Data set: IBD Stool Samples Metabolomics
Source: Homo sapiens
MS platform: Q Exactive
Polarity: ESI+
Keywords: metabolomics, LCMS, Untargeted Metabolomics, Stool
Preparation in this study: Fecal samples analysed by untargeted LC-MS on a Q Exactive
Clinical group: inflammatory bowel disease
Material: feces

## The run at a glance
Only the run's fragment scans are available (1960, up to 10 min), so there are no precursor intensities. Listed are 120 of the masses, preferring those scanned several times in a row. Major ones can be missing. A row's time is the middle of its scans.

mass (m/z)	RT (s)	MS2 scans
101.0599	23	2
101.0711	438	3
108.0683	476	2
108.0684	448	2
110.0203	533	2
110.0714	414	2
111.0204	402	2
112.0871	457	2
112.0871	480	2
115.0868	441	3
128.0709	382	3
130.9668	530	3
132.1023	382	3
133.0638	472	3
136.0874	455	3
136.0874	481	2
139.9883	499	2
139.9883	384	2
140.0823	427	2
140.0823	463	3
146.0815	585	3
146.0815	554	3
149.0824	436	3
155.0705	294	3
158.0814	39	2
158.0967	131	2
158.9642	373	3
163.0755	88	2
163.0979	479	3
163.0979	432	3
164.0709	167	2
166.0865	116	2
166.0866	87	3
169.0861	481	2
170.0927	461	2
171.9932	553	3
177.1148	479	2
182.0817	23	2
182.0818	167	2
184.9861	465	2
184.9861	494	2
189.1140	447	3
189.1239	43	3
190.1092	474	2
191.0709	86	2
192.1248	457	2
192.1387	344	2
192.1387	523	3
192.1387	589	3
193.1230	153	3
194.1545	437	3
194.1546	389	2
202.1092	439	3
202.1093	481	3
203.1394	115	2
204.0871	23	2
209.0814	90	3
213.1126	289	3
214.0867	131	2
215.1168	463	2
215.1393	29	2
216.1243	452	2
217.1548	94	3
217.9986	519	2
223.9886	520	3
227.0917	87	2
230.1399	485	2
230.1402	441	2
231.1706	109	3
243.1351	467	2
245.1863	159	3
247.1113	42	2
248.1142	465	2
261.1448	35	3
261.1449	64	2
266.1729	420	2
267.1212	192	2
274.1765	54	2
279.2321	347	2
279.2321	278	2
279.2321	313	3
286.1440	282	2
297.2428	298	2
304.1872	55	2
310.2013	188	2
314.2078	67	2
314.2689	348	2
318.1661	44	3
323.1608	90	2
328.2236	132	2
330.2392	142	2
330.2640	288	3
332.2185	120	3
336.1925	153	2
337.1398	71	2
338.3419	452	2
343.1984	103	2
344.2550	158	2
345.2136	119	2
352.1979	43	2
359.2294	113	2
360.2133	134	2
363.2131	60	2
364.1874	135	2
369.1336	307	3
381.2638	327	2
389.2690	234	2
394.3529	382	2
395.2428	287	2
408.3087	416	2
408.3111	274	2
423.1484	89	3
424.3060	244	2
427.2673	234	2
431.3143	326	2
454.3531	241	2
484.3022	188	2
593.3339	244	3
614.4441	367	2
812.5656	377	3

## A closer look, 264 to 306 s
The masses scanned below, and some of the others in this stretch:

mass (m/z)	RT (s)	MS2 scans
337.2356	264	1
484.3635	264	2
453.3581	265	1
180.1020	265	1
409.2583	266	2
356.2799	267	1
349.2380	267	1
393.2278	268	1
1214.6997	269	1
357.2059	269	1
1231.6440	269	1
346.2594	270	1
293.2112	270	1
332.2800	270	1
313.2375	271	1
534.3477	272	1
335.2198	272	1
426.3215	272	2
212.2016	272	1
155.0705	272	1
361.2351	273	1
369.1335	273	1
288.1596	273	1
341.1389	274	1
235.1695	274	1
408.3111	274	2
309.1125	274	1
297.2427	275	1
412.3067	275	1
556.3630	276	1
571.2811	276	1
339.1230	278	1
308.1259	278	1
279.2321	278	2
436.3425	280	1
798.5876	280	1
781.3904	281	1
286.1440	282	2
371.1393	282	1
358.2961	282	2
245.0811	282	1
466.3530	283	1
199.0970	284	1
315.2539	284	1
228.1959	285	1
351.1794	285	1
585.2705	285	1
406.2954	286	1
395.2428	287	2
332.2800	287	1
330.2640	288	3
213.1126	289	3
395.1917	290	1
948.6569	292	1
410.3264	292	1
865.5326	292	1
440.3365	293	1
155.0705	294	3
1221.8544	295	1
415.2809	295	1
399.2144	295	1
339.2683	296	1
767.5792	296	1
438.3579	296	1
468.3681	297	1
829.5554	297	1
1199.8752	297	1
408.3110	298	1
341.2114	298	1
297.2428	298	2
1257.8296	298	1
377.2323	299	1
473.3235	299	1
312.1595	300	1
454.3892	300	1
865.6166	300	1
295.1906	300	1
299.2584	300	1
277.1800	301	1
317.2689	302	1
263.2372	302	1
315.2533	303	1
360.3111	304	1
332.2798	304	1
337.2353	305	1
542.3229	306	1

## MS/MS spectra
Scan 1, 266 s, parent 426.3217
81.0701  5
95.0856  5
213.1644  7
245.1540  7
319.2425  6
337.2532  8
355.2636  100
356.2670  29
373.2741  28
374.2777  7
[M+NH4]+, C24H40O5, CC(CCC(=O)O)C1CCC2C3C(O)CC4CC(O)CCC4(C)C3CC(O)C12C, cholic acid [level 2].
Fragment ions:
  373.2741: C24H37O3+ (loss of 2 H2O + NH3)
  355.2636: C24H35O2+
  337.2532: C24H33O+
  213.1644: C16H21+
  95.0856: C7H11+
  81.0701: C6H9+

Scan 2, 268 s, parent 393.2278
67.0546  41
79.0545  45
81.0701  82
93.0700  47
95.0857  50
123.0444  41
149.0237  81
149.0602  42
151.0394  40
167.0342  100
C22H33O6+; most likely C22H32O6 as [M+H]+. No structure assigned.
Fragment ions:
  167.0342: C8H7O4+
  151.0394: C8H7O3+
  149.0602: C9H9O2+
  149.0237: C8H5O3+
  123.0444: C7H7O2+
  95.0857: C7H11+
  93.0700: C7H9+
  81.0701: C6H9+
  79.0545: C6H7+
  67.0546: C5H7+

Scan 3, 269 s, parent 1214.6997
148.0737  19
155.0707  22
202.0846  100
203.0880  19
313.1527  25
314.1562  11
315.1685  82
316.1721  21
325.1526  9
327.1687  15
Tentative composition C54H96N13O18+.
Fragment ions:
  327.1687: C15H19N8O+
  325.1526: C15H17N8O+
  315.1685: C14H19N8O+
  313.1527: C14H17N8O+
  202.0846: C8H8N7+
  155.0707: C8H11O3+

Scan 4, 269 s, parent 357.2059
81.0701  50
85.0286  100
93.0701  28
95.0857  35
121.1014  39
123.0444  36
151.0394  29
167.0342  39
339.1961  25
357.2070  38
Appears at about the same time as scan 2, and together they fit one molecule, C22H32O6, as [M+H]+ there and [M+H-2H2O]+ here. That would make the ion C22H29O4+.
Fragment ions:
  357.2070: C22H29O4+ (precursor)
  339.1961: C22H27O3+ (loss of H2O)
  167.0342: C8H7O4+ (loss of C14H22)
  151.0394: C8H7O3+
  123.0444: C7H7O2+
  121.1014: C9H13+
  95.0857: C7H11+
  93.0701: C7H9+
  85.0286: C4H5O2+
  81.0701: C6H9+

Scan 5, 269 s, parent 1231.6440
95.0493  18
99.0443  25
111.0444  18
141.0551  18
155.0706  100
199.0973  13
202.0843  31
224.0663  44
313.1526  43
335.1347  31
Tentative composition C68H88N8NaO12+. Another ion of the same compound would help confirm this.
Fragment ions:
  155.0706: C8H11O3+
  141.0551: C7H9O3+
  111.0444: C6H7O2+
  99.0443: C5H7O2+
  95.0493: C6H7O+

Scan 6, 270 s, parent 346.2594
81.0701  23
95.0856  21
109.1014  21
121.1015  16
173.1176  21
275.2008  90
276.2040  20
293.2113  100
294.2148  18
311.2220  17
Tentatively the lipid FA 18:2;O3 (C18H32O5, [M+NH4]+).
Fragment ions:
  311.2220: C18H31O4+ (loss of H2O + NH3)
  293.2113: C18H29O3+ (loss of 2 H2O + NH3)
  275.2008: C18H27O2+
  173.1176: C9H17O3+ (loss of C9H19NO2)
  121.1015: C9H13+
  109.1014: C8H13+
  95.0856: C7H11+
  81.0701: C6H9+

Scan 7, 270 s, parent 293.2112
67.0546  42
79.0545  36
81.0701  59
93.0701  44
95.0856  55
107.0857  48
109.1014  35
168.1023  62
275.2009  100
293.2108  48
Appears at about the same time as scan 6, and together they fit one molecule, C18H32O5, as [M+NH4]+ there and [M+H-2H2O]+ here. So this ion is probably C18H29O3+.
Fragment ions:
  293.2108: C18H29O3+ (precursor)
  275.2009: C18H27O2+ (loss of H2O)
  109.1014: C8H13+ (loss of C10H16O3)
  107.0857: C8H11+ (loss of C10H18O3)
  95.0856: C7H11+ (loss of C11H18O3)
  93.0701: C7H9+
  81.0701: C6H9+
  79.0545: C6H7+
  67.0546: C5H7+

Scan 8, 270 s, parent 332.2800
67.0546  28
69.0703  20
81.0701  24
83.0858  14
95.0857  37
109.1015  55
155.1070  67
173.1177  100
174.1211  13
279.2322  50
C18H38NO4+; most likely C18H34O4 as [M+NH4]+. No structure assigned.
Fragment ions:
  279.2322: C18H31O2+ (loss of 2 H2O + NH3)
  173.1177: C9H17O3+ (loss of C9H21NO)
  155.1070: C9H15O2+
  109.1015: C8H13+
  95.0857: C7H11+
  83.0858: C6H11+
  81.0701: C6H9+
  69.0703: C5H9+
  67.0546: C5H7+

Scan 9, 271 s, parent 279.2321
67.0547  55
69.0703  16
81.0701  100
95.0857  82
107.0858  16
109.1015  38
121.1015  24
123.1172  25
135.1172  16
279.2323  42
Ion formula C18H31O2+; adduct and structure open. Class: Fatty Acyls.
Fragment ions:
  279.2323: C18H31O2+ (precursor)
  135.1172: C10H15+ (loss of C8H16O2)
  123.1172: C9H15+ (loss of C9H16O2)
  121.1015: C9H13+ (loss of C9H18O2)
  109.1015: C8H13+ (loss of C10H18O2)
  107.0858: C8H11+ (loss of C10H20O2)
  95.0857: C7H11+ (loss of C11H20O2)
  81.0701: C6H9+ (loss of C12H22O2)
  69.0703: C5H9+
  67.0547: C5H7+

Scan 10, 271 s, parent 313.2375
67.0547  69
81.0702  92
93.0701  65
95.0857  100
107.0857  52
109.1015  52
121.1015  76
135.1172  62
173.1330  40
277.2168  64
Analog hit: FA 18:2;O | [M+H]+ | delta +15.9949 | +O. Likely C18H32O4, observed as [M+H]+. Reads as an extra oxygen (hydroxylated or oxidized form). The scaffold is a hypothesis.
Fragment ions:
  277.2168: C18H29O2+ (loss of 2 H2O)
  135.1172: C10H15+ (loss of C8H18O4)
  121.1015: C9H13+ (loss of C9H20O4)
  109.1015: C8H13+
  107.0857: C8H11+
  95.0857: C7H11+
  93.0701: C7H9+
  81.0702: C6H9+
  67.0547: C5H7+

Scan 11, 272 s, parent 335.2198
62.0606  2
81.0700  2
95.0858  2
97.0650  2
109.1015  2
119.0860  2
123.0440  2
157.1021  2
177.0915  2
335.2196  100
Appears at about the same time as scan 10, and together they fit one molecule, C18H32O4, as [M+H]+ there and [M+Na]+ here. That would make the ion C18H32NaO4+.
Fragment ions:
  335.2196: C18H32NaO4+ (precursor)
  177.0915: C11H13O2+
  157.1021: C12H13+
  123.0440: C7H7O2+
  119.0860: C9H11+
  109.1015: C8H13+
  97.0650: C6H9O+
  95.0858: C7H11+
  81.0700: C6H9+

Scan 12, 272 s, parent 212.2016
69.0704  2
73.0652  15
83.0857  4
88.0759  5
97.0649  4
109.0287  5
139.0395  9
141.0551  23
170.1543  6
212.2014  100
Ion formula C13H26NO+; adduct and structure open.

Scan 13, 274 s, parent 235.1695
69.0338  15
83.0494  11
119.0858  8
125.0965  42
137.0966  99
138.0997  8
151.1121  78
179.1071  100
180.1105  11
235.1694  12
Ion formula C15H23O2+; adduct and structure open.
Fragment ions:
  235.1694: C15H23O2+ (precursor)
  179.1071: C11H15O2+ (loss of C4H8)
  151.1121: C10H15O+ (loss of C5H8O)
  137.0966: C9H13O+ (loss of C6H10O)
  125.0965: C8H13O+ (loss of C7H10O)
  119.0858: C9H11+ (loss of C6H12O2)
  83.0494: C5H7O+ (loss of C10H16O)
  69.0338: C4H5O+ (loss of C11H18O)

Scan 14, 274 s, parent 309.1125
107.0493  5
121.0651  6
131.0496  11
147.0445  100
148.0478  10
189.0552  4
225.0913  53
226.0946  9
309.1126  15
Bisdemethoxycurcumin, C19H16O4, [M+H]+, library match (level 2). SMILES O=C(C=Cc1ccc(O)cc1)CC(=O)C=Cc1ccc(O)cc1 The spectrum does not separate it from 5-hydroxy-1,7-bis(4-hydroxyphenyl)hepta-1,4,6-trien-3-one (O=C(C=Cc1ccc(O)cc1)C=C(O)C=Cc1ccc(O)cc1).
Fragment ions:
  309.1126: C19H17O4+ (precursor)
  225.0913: C15H13O2+ (loss of C4H4O2)
  189.0552: C11H9O3+ (loss of C8H8O)
  147.0445: C9H7O2+ (loss of C10H10O2)
  131.0496: C9H7O+ (loss of C10H10O3)
  121.0651: C8H9O+ (loss of C11H8O3)
  107.0493: C7H7O+

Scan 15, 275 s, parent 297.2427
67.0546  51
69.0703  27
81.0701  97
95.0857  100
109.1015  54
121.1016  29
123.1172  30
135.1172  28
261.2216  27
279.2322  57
Comes out with scan 8, and together they fit one molecule, C18H34O4, as [M+NH4]+ there and [M+H-H2O]+ here. That would make the ion C18H33O3+.
Fragment ions:
  279.2322: C18H31O2+ (loss of H2O)
  261.2216: C18H29O+ (loss of 2 H2O)
  135.1172: C10H15+ (loss of C8H18O3)
  123.1172: C9H15+ (loss of C9H18O3)
  121.1016: C9H13+ (loss of C9H20O3)
  109.1015: C8H13+ (loss of C10H20O3)
  95.0857: C7H11+
  81.0701: C6H9+
  69.0703: C5H9+
  67.0546: C5H7+

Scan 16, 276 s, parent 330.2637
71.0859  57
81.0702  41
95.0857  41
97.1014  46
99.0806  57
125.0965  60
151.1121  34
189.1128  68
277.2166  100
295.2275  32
C18H36NO4+; most likely C18H32O4 as [M+NH4]+. No structure assigned.
Fragment ions:
  295.2275: C18H31O3+ (loss of H2O + NH3)
  277.2166: C18H29O2+ (loss of 2 H2O + NH3)
  189.1128: C9H17O4+ (loss of C9H19N)
  151.1121: C10H15O+
  125.0965: C8H13O+
  99.0806: C6H11O+
  97.1014: C7H13+
  95.0857: C7H11+
  81.0702: C6H9+
  71.0859: C5H11+

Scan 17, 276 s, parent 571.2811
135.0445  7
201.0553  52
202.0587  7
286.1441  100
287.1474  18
Ion formula C34H39N2O6+; adduct and structure open.
Fragment ions:
  286.1441: C17H20NO3+
  201.0553: C12H9O3+
  135.0445: C8H7O2+

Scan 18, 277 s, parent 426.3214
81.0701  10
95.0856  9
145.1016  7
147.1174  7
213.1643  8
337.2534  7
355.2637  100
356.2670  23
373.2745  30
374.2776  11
Level 3: C24H40O5 | [M+NH4]+ | cholic acid or isomer | CC(CCC(=O)O)C1CCC2C3C(O)CC4CC(O)CCC4(C)C3CC(O)C12C.
Fragment ions:
  373.2745: C24H37O3+ (loss of 2 H2O + NH3)
  355.2637: C24H35O2+
  337.2534: C24H33O+
  213.1643: C16H21+
  147.1174: C11H15+
  145.1016: C11H13+
  95.0856: C7H11+
  81.0701: C6H9+

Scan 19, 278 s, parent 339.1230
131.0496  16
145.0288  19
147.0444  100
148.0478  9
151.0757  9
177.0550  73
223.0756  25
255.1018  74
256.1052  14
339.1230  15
Neutral formula C20H18O5 ([M+H]+); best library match Demethoxycurcumin, SMILES COc1cc(C=CC(=O)CC(=O)C=Cc2ccc(O)cc2)ccc1O.
Fragment ions:
  339.1230: C20H19O5+ (precursor)
  255.1018: C16H15O3+ (loss of C4H4O2)
  223.0756: C15H11O2+ (loss of C5H8O3)
  177.0550: C10H9O3+ feruloyl acylium
  151.0757: C9H11O2+ (loss of C11H8O3)
  147.0444: C9H7O2+ coumaroyl acylium
  145.0288: C9H5O2+ (loss of C11H14O3)
  131.0496: C9H7O+

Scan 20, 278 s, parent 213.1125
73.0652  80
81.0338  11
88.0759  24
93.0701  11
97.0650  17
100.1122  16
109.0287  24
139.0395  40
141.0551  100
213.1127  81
Tentative composition C11H17O4+.
Fragment ions:
  213.1127: C11H17O4+ (precursor)
  141.0551: C7H9O3+ (loss of C4H8O)
  139.0395: C7H7O3+ (loss of C4H10O)
  109.0287: C6H5O2+ (loss of C5H12O2)
  97.0650: C6H9O+ (loss of C5H8O3)
  93.0701: C7H9+ (loss of C4H8O4)
  81.0338: C5H5O+ (loss of C6H12O3)
  73.0652: C4H9O+ (loss of C7H8O3)

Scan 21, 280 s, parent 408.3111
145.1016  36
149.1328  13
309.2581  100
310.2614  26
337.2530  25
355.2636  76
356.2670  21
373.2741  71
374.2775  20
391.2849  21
C24H38O4, [M+NH4]+: 12-Ketolithocholic acid or an isomer (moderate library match). CC(CCC(=O)O)C1CCC2C3CCC4CC(O)CCC4(C)C3CC(=O)C12C.
Fragment ions:
  391.2849: C24H39O4+ (loss of NH3)
  373.2741: C24H37O3+ (loss of H2O + NH3)
  355.2636: C24H35O2+ (loss of 2 H2O + NH3)
  337.2530: C24H33O+
  309.2581: C23H33+
  149.1328: C11H17+
  145.1016: C11H13+

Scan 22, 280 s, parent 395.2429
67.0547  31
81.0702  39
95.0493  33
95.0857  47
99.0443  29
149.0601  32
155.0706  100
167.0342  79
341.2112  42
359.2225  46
C22H35O6+; most likely C22H34O6 as [M+H]+. No structure assigned.
Fragment ions:
  359.2225: C22H31O4+ (loss of 2 H2O)
  341.2112: C22H29O3+ (loss of 3 H2O)
  167.0342: C8H7O4+
  155.0706: C8H11O3+
  149.0601: C9H9O2+
  99.0443: C5H7O2+
  95.0857: C7H11+
  95.0493: C6H7O+
  81.0702: C6H9+
  67.0547: C5H7+

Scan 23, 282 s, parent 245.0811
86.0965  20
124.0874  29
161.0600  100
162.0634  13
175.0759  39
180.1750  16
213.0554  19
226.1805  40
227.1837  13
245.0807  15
Precursor loses CH4O to 213.0554. Fragments with one fitting formula: 124.0874 C6H10N3+, 86.0965 C5H12N+. Commonly read as 86.0965 (leucine or isoleucine immonium), though other structures fit.

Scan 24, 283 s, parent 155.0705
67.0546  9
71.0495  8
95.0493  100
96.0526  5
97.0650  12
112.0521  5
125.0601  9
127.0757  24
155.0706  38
Ion formula C8H11O3+; adduct and structure open.
Fragment ions:
  155.0706: C8H11O3+ (precursor)
  127.0757: C7H11O2+ (loss of CO)
  125.0601: C7H9O2+ (loss of CH2O)
  97.0650: C6H9O+ (loss of C2H2O2)
  95.0493: C6H7O+ (loss of C2H4O2)
  71.0495: C4H7O+ (loss of C4H4O2)
  67.0546: C5H7+ (loss of C3H4O3)

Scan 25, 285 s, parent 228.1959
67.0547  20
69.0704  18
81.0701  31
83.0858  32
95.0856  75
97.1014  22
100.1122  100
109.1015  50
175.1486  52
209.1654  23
Ion formula C13H26NO2+; adduct and structure open.
Fragment ions:
  175.1486: C13H19+ (loss of 2 H2O + NH3)
  109.1015: C8H13+ (loss of C5H13NO2)
  100.1122: C6H14N+ (loss of C7H12O2)
  97.1014: C7H13+ (loss of C6H13NO2)
  95.0856: C7H11+ (loss of C6H15NO2)
  83.0858: C6H11+ (loss of C7H15NO2)
  81.0701: C6H9+ (loss of C7H17NO2)
  69.0704: C5H9+ (loss of C8H17NO2)
  67.0547: C5H7+ (loss of C8H19NO2)

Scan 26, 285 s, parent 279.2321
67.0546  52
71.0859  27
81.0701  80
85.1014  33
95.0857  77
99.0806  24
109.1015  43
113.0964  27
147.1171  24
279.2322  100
Ion formula C18H31O2+; adduct and structure open.
Fragment ions:
  279.2322: C18H31O2+ (precursor)
  147.1171: C11H15+ (loss of C7H16O2)
  113.0964: C7H13O+ (loss of C11H18O)
  109.1015: C8H13+ (loss of C10H18O2)
  99.0806: C6H11O+ (loss of C12H20O)
  95.0857: C7H11+ (loss of C11H20O2)
  85.1014: C6H13+ (loss of C12H18O2)
  81.0701: C6H9+ (loss of C12H22O2)
  71.0859: C5H11+
  67.0546: C5H7+

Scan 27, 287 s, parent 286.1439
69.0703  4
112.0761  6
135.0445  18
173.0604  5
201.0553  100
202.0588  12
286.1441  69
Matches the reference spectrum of Piperine. Formula C17H19NO3, ion [M+H]+, structure O=C(C=CC=Cc1ccc2c(c1)OCO2)N1CCCCC1.
Fragment ions:
  286.1441: C17H20NO3+ (precursor)
  201.0553: C12H9O3+ (piece *C(=O)C=CC=Cc1ccc2c(c1)OCO2)
  173.0604: C11H9O2+ (piece *C=CC=Cc1ccc2c(c1)OCO2)
  135.0445: C8H7O2+ (loss of C9H13NO)
  112.0761: C6H10NO+ (piece *C(=O)N1CCCCC1)
  69.0703: C5H9+

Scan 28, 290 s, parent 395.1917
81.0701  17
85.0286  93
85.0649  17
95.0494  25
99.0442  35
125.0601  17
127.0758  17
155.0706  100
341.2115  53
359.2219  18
Tentative composition C17H31O10+.
Fragment ions:
  155.0706: C8H11O3+
  127.0758: C7H11O2+
  125.0601: C7H9O2+
  99.0442: C5H7O2+
  95.0494: C6H7O+
  85.0649: C5H9O+
  85.0286: C4H5O2+
  81.0701: C6H9+

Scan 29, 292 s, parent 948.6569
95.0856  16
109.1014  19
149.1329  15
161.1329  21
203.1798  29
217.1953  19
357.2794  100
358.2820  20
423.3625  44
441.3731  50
Fragments with one fitting formula: 161.1329 C12H17+, 149.1329 C11H17+, 109.1014 C8H13+, 95.0856 C7H11+.

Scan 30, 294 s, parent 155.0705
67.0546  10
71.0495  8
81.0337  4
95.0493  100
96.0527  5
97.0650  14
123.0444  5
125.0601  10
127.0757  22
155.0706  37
Ion formula C8H11O3+; adduct and structure open.
Fragment ions:
  155.0706: C8H11O3+ (precursor)
  127.0757: C7H11O2+ (loss of CO)
  125.0601: C7H9O2+ (loss of CH2O)
  123.0444: C7H7O2+ (loss of CH4O)
  97.0650: C6H9O+ (loss of C2H2O2)
  95.0493: C6H7O+ (loss of C2H4O2)
  81.0337: C5H5O+ (loss of C3H6O2)
  71.0495: C4H7O+ (loss of C4H4O2)
  67.0546: C5H7+ (loss of C3H4O3)

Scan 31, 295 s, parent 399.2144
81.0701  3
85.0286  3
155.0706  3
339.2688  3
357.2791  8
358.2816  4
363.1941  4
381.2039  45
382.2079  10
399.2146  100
C22H32NaO5+; most likely C22H32O5 as [M+Na]+. No structure assigned.
Possible structures for C22H32O5 [M+Na]+ (probability):
  4-D4t-NeuroP, CCC=CCC=CCC=CCC1C(=O)CC(O)C1C=CC(O)CCC(=O)O: 6%
  CCCCCc1cc2c(c(O)c1C(=O)O)C1CC(C)(O)CCC1C(C)(C)O2: 5%
  not listed: 89%
Fragment ions:
  399.2146: C22H32NaO5+ (precursor)
  381.2039: C22H30NaO4+ (loss of H2O)
  155.0706: C8H11O3+
  85.0286: C4H5O2+
  81.0701: C6H9+

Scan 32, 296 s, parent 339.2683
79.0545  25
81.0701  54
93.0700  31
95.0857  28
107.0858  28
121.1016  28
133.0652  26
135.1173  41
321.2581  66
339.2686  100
Tentative composition C24H35O+.
Fragment ions:
  339.2686: C24H35O+ (precursor)
  321.2581: C24H33+ (loss of H2O)
  135.1173: C10H15+
  133.0652: C9H9O+
  121.1016: C9H13+
  107.0858: C8H11+
  95.0857: C7H11+
  93.0700: C7H9+
  81.0701: C6H9+
  79.0545: C6H7+

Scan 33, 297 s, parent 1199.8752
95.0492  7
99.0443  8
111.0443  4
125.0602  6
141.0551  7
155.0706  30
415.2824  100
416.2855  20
Fragments with one fitting formula: 155.0706 C8H11O3+, 141.0551 C7H9O3+, 125.0602 C7H9O2+, 99.0443 C5H7O2+, 95.0492 C6H7O+.

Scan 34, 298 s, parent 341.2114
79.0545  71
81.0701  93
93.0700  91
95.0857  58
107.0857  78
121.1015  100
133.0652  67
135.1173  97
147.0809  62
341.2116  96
Ion formula C22H29O3+; adduct and structure open.
Fragment ions:
  341.2116: C22H29O3+ (precursor)
  147.0809: C10H11O+ (loss of C12H18O2)
  135.1173: C10H15+
  133.0652: C9H9O+
  121.1015: C9H13+
  107.0857: C8H11+
  95.0857: C7H11+
  93.0700: C7H9+
  81.0701: C6H9+
  79.0545: C6H7+

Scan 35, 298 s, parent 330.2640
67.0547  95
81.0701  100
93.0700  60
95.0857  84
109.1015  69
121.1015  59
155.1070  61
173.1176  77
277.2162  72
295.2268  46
Ion formula C18H36NO4+; adduct and structure open.
Fragment ions:
  295.2268: C18H31O3+ (loss of H2O + NH3)
  277.2162: C18H29O2+ (loss of 2 H2O + NH3)
  173.1176: C9H17O3+ (loss of C9H19NO)
  155.1070: C9H15O2+ (loss of C9H21NO2)
  121.1015: C9H13+
  109.1015: C8H13+
  95.0857: C7H11+
  93.0700: C7H9+
  81.0701: C6H9+
  67.0547: C5H7+

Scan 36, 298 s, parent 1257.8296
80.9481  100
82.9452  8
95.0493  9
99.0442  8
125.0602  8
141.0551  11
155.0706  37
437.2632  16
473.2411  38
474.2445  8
Fragments with one fitting formula: 155.0706 C8H11O3+, 141.0551 C7H9O3+, 125.0602 C7H9O2+, 99.0442 C5H7O2+, 95.0493 C6H7O+.

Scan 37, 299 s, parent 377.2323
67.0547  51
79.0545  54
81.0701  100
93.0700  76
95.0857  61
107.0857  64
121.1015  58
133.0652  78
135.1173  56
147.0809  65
Appears at about the same time as scan 31, and the two masses fit one molecule, C22H32O5, as [M+Na]+ there and [M+H]+ here. That would make the ion C22H33O5+.
Fragment ions:
  147.0809: C10H11O+
  135.1173: C10H15+
  133.0652: C9H9O+
  121.1015: C9H13+
  107.0857: C8H11+
  95.0857: C7H11+
  93.0700: C7H9+
  81.0701: C6H9+
  79.0545: C6H7+
  67.0547: C5H7+

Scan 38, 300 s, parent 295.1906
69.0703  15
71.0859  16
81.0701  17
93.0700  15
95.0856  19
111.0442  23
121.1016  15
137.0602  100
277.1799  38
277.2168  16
Ion formula C17H27O4+; adduct and structure open.
Fragment ions:
  277.1799: C17H25O3+ (loss of H2O)
  137.0602: C8H9O2+ (loss of C9H18O2)
  121.1016: C9H13+ (loss of C8H14O4)
  111.0442: C6H7O2+ (loss of C11H20O2)
  95.0856: C7H11+
  93.0700: C7H9+
  81.0701: C6H9+
  71.0859: C5H11+
  69.0703: C5H9+

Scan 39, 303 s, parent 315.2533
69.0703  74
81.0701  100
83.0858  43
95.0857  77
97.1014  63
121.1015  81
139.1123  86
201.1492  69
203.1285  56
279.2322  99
Tentatively the lipid FA 18:1;O2 (C18H34O4, [M+H]+).
Fragment ions:
  279.2322: C18H31O2+ (loss of 2 H2O)
  203.1285: C10H19O4+ (loss of C8H16)
  201.1492: C11H21O3+ (loss of C7H14O)
  139.1123: C9H15O+ (loss of C9H20O3)
  121.1015: C9H13+
  97.1014: C7H13+
  95.0857: C7H11+
  83.0858: C6H11+
  81.0701: C6H9+
  69.0703: C5H9+

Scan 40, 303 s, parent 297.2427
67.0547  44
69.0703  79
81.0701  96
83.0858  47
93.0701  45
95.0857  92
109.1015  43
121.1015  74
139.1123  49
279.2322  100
Comes out with scan 39, and together they fit one molecule, C18H34O4, as [M+H]+ there and [M+H-H2O]+ here. The ion is then C18H33O3+.
Fragment ions:
  279.2322: C18H31O2+ (loss of H2O)
  139.1123: C9H15O+ (loss of C9H18O2)
  121.1015: C9H13+ (loss of C9H20O3)
  109.1015: C8H13+ (loss of C10H20O3)
  95.0857: C7H11+
  93.0701: C7H9+
  83.0858: C6H11+
  81.0701: C6H9+
  69.0703: C5H9+
  67.0547: C5H7+

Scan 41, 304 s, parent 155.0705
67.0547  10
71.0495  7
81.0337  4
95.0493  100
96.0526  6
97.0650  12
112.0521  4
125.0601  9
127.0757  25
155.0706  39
Ion formula C8H11O3+; adduct and structure open.
Fragment ions:
  155.0706: C8H11O3+ (precursor)
  127.0757: C7H11O2+ (loss of CO)
  125.0601: C7H9O2+ (loss of CH2O)
  97.0650: C6H9O+ (loss of C2H2O2)
  95.0493: C6H7O+ (loss of C2H4O2)
  81.0337: C5H5O+ (loss of C3H6O2)
  71.0495: C4H7O+ (loss of C4H4O2)
  67.0547: C5H7+ (loss of C3H4O3)

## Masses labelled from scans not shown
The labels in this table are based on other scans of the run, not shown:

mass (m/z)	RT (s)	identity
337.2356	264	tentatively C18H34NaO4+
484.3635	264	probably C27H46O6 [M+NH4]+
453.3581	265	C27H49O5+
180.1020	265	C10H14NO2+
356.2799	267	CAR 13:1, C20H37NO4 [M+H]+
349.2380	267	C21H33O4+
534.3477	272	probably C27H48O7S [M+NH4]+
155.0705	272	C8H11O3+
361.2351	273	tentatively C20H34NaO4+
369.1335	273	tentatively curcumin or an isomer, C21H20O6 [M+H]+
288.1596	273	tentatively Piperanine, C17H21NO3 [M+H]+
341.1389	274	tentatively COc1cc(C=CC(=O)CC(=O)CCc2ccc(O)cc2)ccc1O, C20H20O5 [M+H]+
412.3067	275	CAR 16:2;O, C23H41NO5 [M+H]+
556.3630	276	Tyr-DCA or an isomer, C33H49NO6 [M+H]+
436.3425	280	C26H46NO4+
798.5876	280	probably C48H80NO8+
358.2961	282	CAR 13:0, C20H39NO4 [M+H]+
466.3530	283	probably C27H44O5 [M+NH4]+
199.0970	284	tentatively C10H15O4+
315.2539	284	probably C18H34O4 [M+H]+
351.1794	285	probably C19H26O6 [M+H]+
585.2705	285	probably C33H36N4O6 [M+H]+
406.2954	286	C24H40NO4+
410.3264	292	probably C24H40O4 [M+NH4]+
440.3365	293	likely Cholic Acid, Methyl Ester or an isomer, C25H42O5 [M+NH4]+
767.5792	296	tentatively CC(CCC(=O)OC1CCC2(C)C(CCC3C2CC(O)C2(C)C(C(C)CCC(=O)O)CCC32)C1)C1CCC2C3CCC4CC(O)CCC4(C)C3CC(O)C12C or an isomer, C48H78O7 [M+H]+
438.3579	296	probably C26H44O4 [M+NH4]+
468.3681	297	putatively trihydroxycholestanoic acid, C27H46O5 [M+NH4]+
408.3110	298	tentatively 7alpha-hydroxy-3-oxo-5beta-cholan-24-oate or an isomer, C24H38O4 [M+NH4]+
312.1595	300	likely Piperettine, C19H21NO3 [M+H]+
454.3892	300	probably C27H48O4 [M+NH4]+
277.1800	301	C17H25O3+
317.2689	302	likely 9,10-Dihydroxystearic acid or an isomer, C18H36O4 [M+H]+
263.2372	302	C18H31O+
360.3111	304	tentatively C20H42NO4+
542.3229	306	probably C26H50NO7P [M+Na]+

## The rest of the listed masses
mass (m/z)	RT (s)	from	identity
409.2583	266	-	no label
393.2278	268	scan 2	probably C22H32O6 [M+H]+
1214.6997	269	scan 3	tentatively C54H96N13O18+
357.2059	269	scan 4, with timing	probably [M+H-2H2O]+ of the molecule that gives 393.2278 (C22H32O6)
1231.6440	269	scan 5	tentatively C68H88N8NaO12+
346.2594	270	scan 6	tentatively FA 18:2;O3, C18H32O5 [M+NH4]+
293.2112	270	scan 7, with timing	probably [M+H-2H2O]+ of the molecule that gives 346.2594 (tentatively FA 18:2;O3)
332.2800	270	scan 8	probably C18H34O4 [M+NH4]+
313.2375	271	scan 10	probably C18H32O4 [M+H]+
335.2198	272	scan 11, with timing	probably [M+Na]+ of the molecule that gives 313.2375 (C18H32O4)
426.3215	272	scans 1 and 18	putatively cholic acid, C24H40O5 [M+NH4]+
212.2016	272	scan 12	probably C13H26NO+
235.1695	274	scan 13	C15H23O2+
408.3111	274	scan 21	tentatively 12-Ketolithocholic acid or an isomer, C24H38O4 [M+NH4]+
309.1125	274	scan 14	putatively Bisdemethoxycurcumin or an isomer, C19H16O4 [M+H]+
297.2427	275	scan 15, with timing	probably [M+H-H2O]+ of the molecule that gives 332.2800 (C18H34O4)
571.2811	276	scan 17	C34H39N2O6+
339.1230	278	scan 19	putatively Demethoxycurcumin, C20H18O5 [M+H]+
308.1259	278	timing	probably [M+Na]+ of the molecule that gives 286.1440 (putatively Piperine)
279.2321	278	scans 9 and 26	C18H31O2+
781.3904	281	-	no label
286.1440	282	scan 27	putatively Piperine, C17H19NO3 [M+H]+
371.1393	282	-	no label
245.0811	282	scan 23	no label
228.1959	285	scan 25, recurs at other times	C13H26NO2+ (perhaps background, or a peak's tail)
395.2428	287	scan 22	probably C22H34O6 [M+H]+
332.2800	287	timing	probably [M+NH4]+ of the molecule that gives 315.2539 (C18H34O4)
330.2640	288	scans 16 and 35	probably C18H32O4 [M+NH4]+
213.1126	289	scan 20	tentatively C11H17O4+
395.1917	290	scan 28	tentatively C17H31O10+
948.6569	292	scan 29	no label
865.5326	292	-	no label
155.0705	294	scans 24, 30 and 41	C8H11O3+
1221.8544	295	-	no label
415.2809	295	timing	probably [M+Na]+ of the molecule that gives 410.3264 (C24H40O4)
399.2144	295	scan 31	probably C22H32O5 [M+Na]+
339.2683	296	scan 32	tentatively C24H35O+
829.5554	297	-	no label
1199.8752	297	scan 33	no label
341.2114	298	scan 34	C22H29O3+
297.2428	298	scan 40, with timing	probably [M+H-H2O]+ of the molecule that gives 315.2533 (tentatively FA 18:1;O2)
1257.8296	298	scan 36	no label
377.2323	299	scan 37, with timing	probably [M+H]+ of the molecule that gives 399.2144 (C22H32O5)
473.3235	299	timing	probably [M+Na]+ of the molecule that gives 468.3681 (putatively trihydroxycholestanoic acid)
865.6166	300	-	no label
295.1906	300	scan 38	C17H27O4+
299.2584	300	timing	probably [M+H-H2O]+ of the molecule that gives 317.2689 (likely 9,10-Dihydroxystearic acid or an isomer)
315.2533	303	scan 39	tentatively FA 18:1;O2, C18H34O4 [M+H]+
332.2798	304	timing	probably [M+NH4]+ of the molecule that gives 315.2533 (tentatively FA 18:1;O2)
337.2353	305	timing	probably [M+Na]+ of the molecule that gives 315.2533 (tentatively FA 18:1;O2)

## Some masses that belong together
- At 268 s, 2 masses probably come from one molecule, C22H32O6: 393.2278 [M+H]+ and 357.2059 [M+H-2H2O]+.
- At 270 s, 2 masses probably come from one molecule, tentatively FA 18:2;O3 (C18H32O5): 346.2594 [M+NH4]+ and 293.2112 [M+H-2H2O]+.
- At 270 s, 2 masses probably come from one molecule, C18H34O4: 332.2800 [M+NH4]+ and 297.2427 [M+H-H2O]+.
- At 271 s, 2 masses probably come from one molecule, C18H32O4: 313.2375 [M+H]+ and 335.2198 [M+Na]+.
- At 282 s, 2 masses probably come from one molecule, putatively Piperine (C17H19NO3): 286.1440 [M+H]+ and 308.1259 [M+Na]+.
- At 284 s, 2 masses probably come from one molecule, C18H34O4: 315.2539 [M+H]+ and 332.2800 [M+NH4]+.
- At 292 s, 2 masses probably come from one molecule, C24H40O4: 410.3264 [M+NH4]+ and 415.2809 [M+Na]+.
- At 295 s, 2 masses probably come from one molecule, C22H32O5: 399.2144 [M+Na]+ and 377.2323 [M+H]+.
- At 297 s, 2 masses probably come from one molecule, putatively trihydroxycholestanoic acid (C27H46O5): 468.3681 [M+NH4]+ and 473.3235 [M+Na]+.
- At 302 s, 2 masses probably come from one molecule, likely 9,10-Dihydroxystearic acid or an isomer (C18H36O4): 317.2689 [M+H]+ and 299.2584 [M+H-H2O]+.
- At 303 s, 4 masses probably come from one molecule, tentatively FA 18:1;O2 (C18H34O4): 315.2533 [M+H]+, 337.2353 [M+Na]+, 332.2798 [M+NH4]+ and 297.2428 [M+H-H2O]+.